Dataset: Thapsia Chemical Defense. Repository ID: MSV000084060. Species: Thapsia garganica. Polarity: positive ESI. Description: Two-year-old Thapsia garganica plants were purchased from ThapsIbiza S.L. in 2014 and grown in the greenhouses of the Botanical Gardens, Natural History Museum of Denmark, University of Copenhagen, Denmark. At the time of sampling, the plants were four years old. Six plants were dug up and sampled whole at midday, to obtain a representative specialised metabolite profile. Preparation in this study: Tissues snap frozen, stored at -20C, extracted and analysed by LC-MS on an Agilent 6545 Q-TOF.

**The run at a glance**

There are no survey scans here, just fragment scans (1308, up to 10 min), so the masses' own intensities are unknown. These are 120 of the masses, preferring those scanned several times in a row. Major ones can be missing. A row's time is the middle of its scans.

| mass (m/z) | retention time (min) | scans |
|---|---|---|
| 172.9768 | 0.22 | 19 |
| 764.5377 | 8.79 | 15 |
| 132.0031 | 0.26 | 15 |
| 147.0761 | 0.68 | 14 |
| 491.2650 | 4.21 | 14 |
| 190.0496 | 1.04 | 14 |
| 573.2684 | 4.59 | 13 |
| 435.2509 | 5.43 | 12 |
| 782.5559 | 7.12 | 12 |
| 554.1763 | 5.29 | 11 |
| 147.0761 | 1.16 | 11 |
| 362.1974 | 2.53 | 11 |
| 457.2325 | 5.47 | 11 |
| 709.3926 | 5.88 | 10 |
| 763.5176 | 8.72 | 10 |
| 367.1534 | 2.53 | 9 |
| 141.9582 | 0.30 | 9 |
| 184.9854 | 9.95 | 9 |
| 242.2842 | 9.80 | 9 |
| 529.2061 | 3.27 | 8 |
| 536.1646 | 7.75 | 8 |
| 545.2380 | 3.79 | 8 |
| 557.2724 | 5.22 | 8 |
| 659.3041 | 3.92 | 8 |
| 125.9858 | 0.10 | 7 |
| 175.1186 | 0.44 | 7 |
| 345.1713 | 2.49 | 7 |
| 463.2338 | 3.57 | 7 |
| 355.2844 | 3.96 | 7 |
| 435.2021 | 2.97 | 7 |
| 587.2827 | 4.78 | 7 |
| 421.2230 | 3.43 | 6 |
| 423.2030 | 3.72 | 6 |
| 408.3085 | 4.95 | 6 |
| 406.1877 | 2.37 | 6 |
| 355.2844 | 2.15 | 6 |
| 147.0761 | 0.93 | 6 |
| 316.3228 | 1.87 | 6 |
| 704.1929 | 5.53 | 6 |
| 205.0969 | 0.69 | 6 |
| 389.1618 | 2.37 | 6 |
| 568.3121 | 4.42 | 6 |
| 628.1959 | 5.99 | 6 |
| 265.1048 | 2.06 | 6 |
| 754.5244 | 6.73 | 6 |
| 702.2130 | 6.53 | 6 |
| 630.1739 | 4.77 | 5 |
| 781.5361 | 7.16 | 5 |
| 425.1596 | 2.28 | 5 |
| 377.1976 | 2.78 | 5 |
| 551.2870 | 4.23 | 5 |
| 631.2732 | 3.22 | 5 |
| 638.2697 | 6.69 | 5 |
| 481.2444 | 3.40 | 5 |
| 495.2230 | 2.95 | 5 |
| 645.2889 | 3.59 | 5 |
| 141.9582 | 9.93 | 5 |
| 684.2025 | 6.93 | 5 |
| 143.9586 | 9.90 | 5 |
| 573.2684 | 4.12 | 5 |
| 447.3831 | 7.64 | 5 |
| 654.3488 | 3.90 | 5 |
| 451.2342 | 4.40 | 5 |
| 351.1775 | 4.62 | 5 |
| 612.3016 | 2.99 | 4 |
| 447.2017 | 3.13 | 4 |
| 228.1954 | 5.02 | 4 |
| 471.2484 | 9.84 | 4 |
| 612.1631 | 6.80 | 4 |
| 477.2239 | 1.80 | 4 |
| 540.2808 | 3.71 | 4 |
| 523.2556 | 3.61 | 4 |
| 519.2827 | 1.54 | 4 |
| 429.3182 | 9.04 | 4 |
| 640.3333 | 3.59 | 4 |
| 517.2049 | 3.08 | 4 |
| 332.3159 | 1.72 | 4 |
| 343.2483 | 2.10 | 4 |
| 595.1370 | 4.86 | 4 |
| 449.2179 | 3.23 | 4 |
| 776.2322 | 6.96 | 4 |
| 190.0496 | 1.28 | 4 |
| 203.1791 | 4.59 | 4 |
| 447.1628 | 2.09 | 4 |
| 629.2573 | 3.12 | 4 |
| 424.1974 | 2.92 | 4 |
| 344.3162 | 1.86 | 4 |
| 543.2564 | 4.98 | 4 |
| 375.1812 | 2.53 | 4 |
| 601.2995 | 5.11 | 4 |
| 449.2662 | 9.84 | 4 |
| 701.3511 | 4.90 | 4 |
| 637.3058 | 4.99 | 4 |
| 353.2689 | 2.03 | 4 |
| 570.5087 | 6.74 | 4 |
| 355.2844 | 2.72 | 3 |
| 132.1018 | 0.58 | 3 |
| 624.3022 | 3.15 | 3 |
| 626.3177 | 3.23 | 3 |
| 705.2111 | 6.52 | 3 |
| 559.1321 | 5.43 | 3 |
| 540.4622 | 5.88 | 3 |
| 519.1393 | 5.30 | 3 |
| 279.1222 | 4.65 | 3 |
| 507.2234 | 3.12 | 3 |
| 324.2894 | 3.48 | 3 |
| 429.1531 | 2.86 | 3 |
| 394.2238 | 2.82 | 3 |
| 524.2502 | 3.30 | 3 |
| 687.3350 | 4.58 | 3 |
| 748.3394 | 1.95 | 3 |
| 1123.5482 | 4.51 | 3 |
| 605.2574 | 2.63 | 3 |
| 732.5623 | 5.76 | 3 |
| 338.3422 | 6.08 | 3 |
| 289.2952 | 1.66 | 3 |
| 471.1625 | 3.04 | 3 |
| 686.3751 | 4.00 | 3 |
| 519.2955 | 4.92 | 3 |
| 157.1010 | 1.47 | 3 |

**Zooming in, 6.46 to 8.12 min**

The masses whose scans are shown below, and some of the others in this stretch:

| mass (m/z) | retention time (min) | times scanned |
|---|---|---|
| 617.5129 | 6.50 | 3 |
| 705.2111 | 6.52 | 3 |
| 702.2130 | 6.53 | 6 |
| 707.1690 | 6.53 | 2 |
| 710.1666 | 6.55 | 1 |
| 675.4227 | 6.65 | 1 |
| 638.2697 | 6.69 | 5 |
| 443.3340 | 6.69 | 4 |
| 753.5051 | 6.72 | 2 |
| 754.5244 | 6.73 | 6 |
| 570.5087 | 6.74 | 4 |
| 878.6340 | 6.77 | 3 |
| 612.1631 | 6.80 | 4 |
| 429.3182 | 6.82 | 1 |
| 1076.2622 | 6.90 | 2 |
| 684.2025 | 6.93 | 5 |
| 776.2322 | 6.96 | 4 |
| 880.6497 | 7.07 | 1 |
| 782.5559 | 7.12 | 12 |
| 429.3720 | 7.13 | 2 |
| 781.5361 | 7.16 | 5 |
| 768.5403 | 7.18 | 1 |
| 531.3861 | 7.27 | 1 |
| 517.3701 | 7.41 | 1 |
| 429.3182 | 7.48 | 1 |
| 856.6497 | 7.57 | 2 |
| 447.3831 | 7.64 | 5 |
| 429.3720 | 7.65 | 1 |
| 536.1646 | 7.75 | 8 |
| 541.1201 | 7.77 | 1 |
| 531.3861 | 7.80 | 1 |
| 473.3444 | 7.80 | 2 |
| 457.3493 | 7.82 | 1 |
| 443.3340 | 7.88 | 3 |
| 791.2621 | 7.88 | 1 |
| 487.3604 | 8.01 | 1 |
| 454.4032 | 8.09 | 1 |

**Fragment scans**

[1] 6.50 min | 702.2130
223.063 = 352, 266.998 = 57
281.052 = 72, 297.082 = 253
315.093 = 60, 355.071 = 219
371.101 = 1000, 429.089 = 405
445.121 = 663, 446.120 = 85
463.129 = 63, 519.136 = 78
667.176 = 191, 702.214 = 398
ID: Likely siloxane background ion.

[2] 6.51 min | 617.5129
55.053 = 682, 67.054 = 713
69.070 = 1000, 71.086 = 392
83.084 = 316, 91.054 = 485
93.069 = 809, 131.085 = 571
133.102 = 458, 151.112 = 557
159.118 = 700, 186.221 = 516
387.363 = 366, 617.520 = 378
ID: Ion formula C39H69O5+; adduct and structure open.
Annotated peaks: 55.053 C4H7+ | 67.054 C5H7+ | 69.070 C5H9+ | 71.086 C5H11+ | 91.054 C7H7+ | 93.069 C7H9+ | 131.085 C10H11+ | 151.112 C10H15O+

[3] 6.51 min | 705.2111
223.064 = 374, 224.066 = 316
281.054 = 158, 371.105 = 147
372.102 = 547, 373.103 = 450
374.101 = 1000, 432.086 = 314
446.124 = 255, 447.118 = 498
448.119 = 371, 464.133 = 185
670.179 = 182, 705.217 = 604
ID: Likely siloxane background ion. This scan alone may not settle the call.

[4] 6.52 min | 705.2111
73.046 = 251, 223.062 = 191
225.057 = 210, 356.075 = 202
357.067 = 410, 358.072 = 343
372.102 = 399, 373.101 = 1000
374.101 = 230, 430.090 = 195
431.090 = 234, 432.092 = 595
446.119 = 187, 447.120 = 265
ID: Likely siloxane background ion. This scan alone may not settle the call.

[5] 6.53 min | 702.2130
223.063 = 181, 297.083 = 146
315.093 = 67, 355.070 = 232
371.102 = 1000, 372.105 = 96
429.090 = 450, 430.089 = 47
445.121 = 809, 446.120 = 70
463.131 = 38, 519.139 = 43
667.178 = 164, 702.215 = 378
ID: Likely siloxane background ion. This scan alone may not settle the call.

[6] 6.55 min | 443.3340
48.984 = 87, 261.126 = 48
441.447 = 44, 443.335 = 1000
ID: Tentative composition C23H48NaO6+. This scan alone may not settle the call.

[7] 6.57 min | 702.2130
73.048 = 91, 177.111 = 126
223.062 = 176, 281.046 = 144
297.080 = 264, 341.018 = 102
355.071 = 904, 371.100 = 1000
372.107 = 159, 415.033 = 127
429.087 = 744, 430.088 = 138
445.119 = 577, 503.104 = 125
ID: Likely siloxane background ion.

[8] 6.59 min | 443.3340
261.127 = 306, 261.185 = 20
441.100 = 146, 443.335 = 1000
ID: Tentative composition C23H48NaO6+. This scan alone may not settle the call.

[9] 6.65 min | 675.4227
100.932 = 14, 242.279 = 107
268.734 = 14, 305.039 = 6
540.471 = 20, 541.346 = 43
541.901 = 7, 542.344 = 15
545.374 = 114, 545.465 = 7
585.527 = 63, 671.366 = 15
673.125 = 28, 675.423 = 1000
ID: Tentative composition C40H60NaO7+. This ion alone may not settle the call.

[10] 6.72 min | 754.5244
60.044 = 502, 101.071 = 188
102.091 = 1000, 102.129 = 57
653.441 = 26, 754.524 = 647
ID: Fragments with one fitting formula: 102.091 C5H12NO+, 101.071 C4H9N2O+, 60.044 C2H6NO+.

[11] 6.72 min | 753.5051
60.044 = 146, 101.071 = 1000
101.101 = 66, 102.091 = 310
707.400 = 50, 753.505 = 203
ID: Fragments with one fitting formula: 102.091 C5H12NO+, 60.044 C2H6NO+.

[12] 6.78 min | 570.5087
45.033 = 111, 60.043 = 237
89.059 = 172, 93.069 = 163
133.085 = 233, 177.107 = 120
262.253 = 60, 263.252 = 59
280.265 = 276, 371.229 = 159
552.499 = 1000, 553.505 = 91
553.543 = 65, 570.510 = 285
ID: Ion formula C34H68NO5+; adduct and structure open. This scan alone may not settle the call.

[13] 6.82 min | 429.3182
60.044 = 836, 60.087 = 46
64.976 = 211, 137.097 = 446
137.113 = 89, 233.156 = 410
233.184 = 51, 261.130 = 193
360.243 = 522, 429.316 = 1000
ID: Ion formula C22H46NaO6+; adduct and structure open. This scan alone may not settle the call. Some main peaks are unassigned, so the spectrum may be mixed.

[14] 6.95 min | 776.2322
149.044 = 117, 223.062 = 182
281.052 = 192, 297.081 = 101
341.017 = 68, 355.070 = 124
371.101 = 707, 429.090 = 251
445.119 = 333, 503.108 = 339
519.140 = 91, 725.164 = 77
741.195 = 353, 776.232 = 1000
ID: Losses from the precursor: H2O + NH3 to 741.195. Fragments with one fitting formula: 149.044 C5H9O5+.

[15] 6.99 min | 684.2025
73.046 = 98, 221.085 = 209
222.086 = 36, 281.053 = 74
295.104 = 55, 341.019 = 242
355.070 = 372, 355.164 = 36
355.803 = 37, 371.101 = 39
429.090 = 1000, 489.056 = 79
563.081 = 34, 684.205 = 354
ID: Likely siloxane background ion.

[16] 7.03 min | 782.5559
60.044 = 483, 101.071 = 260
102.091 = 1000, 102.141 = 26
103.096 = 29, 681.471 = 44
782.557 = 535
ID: Fragments with one fitting formula: 102.091 C5H12NO+, 101.071 C4H9N2O+, 60.044 C2H6NO+.

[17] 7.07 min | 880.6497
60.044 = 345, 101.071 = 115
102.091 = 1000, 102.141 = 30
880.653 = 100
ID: Fragments with one fitting formula: 102.091 C5H12NO+, 101.071 C4H9N2O+, 60.044 C2H6NO+.

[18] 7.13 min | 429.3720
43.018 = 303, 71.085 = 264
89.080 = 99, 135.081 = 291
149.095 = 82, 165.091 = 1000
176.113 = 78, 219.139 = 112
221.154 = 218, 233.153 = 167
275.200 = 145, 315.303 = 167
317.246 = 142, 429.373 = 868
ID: Tentative composition C29H49O2+.
Annotated peaks: 43.018 C2H3O+ | 71.085 C5H11+ | 135.081 C9H11O+ | 149.095 C10H13O+ | 165.091 C10H13O2+ | 233.153 C15H21O2+ | 275.200 C18H27O2+ | 315.303 C23H39+ | 317.246 C21H33O2+ | 429.373 C29H49O2+ precursor

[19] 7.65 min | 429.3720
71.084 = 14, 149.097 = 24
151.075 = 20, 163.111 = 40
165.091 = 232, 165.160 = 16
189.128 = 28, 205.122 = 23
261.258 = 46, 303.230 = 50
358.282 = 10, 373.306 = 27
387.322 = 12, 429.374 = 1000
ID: Ion formula C29H49O2+; adduct and structure open. This scan alone may not settle the call.
Annotated peaks: 71.084 C5H11+ | 149.097 C10H13O+ | 151.075 C9H11O2+ | 163.111 C11H15O+ | 165.091 C10H13O2+ | 205.122 C13H17O2+ | 261.258 C19H33+ | 303.230 C20H31O2+ | 429.374 C29H49O2+ precursor

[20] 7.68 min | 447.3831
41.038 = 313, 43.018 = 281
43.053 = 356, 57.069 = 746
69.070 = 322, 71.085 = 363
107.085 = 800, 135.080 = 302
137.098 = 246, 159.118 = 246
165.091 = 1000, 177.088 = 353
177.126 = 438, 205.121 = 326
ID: Tentatively Tocopherylquinone, CC1=C(C)C(=O)C(CCC(C)(O)CCCC(C)CCCC(C)CCCC(C)C)=C(C)C1=O or a related isomer (C29H50O3, [M+H]+).
Annotated peaks: 41.038 C3H5+ | 43.018 C2H3O+ | 43.053 C3H7+ | 57.069 C4H9+ | 69.070 C5H9+ | 71.085 C5H11+ | 107.085 C8H11+ | 135.080 C9H11O+ | 165.091 C10H13O2+ | 177.126 C12H17O+ | 205.121 C13H17O2+

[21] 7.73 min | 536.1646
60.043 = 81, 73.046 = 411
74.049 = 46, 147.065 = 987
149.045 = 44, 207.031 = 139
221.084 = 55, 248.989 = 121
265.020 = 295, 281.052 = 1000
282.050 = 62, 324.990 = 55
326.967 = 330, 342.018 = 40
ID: Likely siloxane background ion.

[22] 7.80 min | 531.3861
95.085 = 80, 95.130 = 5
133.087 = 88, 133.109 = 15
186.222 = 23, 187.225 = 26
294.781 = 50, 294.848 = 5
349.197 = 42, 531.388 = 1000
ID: Tentative composition C27H56NaO8+. This ion alone may not settle the call.

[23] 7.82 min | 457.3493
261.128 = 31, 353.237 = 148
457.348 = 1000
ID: Tentative composition C24H50NaO6+. This scan alone may not settle the call.

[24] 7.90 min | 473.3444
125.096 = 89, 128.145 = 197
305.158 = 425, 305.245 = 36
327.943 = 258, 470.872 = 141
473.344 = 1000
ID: Tentative composition C24H50NaO7+. This scan alone may not settle the call.

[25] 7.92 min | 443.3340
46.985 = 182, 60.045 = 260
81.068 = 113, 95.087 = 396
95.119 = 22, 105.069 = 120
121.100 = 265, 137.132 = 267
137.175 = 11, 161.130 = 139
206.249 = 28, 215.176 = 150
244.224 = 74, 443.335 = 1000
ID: Tentative composition C23H48NaO6+. This scan alone may not settle the call.
Annotated peaks: 105.069 C8H9+ | 121.100 C9H13+ | 137.132 C10H17+ | 443.335 C23H48NaO6+ precursor
Chance of each structure for C23H48O6 [M+Na]+: 2-[2-[2-[2-(2-tridecoxyethoxy)ethoxy]ethoxy]ethoxy]ethanol, CCCCCCCCCCCCCOCCOCCOCCOCCOCCO, p=19% | CC(C)CCCCCCCCCCOCCOCCOCCOCCOCCO, p=3% | not listed, p=78%

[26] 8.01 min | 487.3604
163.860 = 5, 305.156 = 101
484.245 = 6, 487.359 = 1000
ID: C25H52NaO7+; most likely C25H52O7 as [M+Na]+. No structure assigned. Class: Organooxygen compounds.
Annotated peaks: 305.156 C12H26NaO7+ | 487.359 C25H52NaO7+ precursor
Chance of each structure for C25H52O7 [M+Na]+: CCCCCCCCCCCCCOCCOCCOCCOCCOCCOCCO, p=47% | CC(C)CCCCCCCCCCOCCOCCOCCOCCOCCOCCO, p=6% | not listed, p=47%

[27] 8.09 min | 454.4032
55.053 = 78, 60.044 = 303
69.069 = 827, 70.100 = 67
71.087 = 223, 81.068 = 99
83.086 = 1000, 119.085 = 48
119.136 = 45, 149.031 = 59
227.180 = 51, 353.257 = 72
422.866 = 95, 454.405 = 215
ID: Tentative composition C31H52NO+. This scan alone may not settle the call.
Annotated peaks: 60.044 C2H6NO+ | 69.069 C5H9+ | 83.086 C6H11+ | 119.085 C9H11+ | 454.405 C31H52NO+ precursor

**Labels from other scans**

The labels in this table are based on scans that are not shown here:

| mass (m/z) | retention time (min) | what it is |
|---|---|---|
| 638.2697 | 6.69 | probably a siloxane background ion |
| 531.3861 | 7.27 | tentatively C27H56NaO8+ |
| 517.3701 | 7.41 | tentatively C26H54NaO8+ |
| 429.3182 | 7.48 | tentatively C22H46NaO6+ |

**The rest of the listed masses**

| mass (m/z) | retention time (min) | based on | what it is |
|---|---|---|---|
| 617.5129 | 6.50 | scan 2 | C39H69O5+ |
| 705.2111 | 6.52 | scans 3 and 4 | probably a siloxane background ion |
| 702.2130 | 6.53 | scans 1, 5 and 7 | probably a siloxane background ion |
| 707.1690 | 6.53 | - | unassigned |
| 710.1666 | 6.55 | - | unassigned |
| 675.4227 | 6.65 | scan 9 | tentatively C40H60NaO7+ |
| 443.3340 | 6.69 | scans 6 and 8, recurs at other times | tentatively C23H48NaO6+ (perhaps background, or a peak's tail) |
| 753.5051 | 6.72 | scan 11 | unassigned |
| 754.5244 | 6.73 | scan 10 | unassigned |
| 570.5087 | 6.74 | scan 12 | probably C34H68NO5+ |
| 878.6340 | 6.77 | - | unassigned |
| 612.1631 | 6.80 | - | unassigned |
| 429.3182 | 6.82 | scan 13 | probably C22H46NaO6+ (the spectrum may be mixed) |
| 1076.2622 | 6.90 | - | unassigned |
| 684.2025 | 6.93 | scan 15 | probably a siloxane background ion |
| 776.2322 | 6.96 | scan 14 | unassigned |
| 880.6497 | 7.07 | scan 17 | unassigned |
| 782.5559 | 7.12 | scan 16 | unassigned |
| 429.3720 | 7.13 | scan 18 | tentatively C29H49O2+ |
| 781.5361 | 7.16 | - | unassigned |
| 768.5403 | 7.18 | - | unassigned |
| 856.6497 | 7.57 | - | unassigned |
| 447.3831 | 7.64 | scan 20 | tentatively Tocopherylquinone or an isomer, C29H50O3 [M+H]+ |
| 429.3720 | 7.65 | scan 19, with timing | probably [M+H-H2O]+ of the molecule that gives 447.3831 (tentatively Tocopherylquinone or an isomer) |
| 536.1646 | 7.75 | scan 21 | probably a siloxane background ion |
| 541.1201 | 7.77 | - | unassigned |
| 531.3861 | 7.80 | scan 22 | tentatively C27H56NaO8+ |
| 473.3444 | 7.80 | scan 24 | tentatively C24H50NaO7+ |
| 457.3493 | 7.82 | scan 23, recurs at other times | tentatively C24H50NaO6+ (perhaps background, or a peak's tail) |
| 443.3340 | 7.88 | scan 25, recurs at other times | tentatively C23H48NaO6+ (perhaps background, or a peak's tail) |
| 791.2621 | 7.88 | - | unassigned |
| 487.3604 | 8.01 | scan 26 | probably C25H52O7 [M+Na]+ |
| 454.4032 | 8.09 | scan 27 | tentatively C31H52NO+ |

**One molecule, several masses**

- At 7.64 min, 2 masses probably come from one molecule, tentatively Tocopherylquinone or an isomer (C29H50O3): 447.3831 [M+H]+ and 429.3720 [M+H-H2O]+.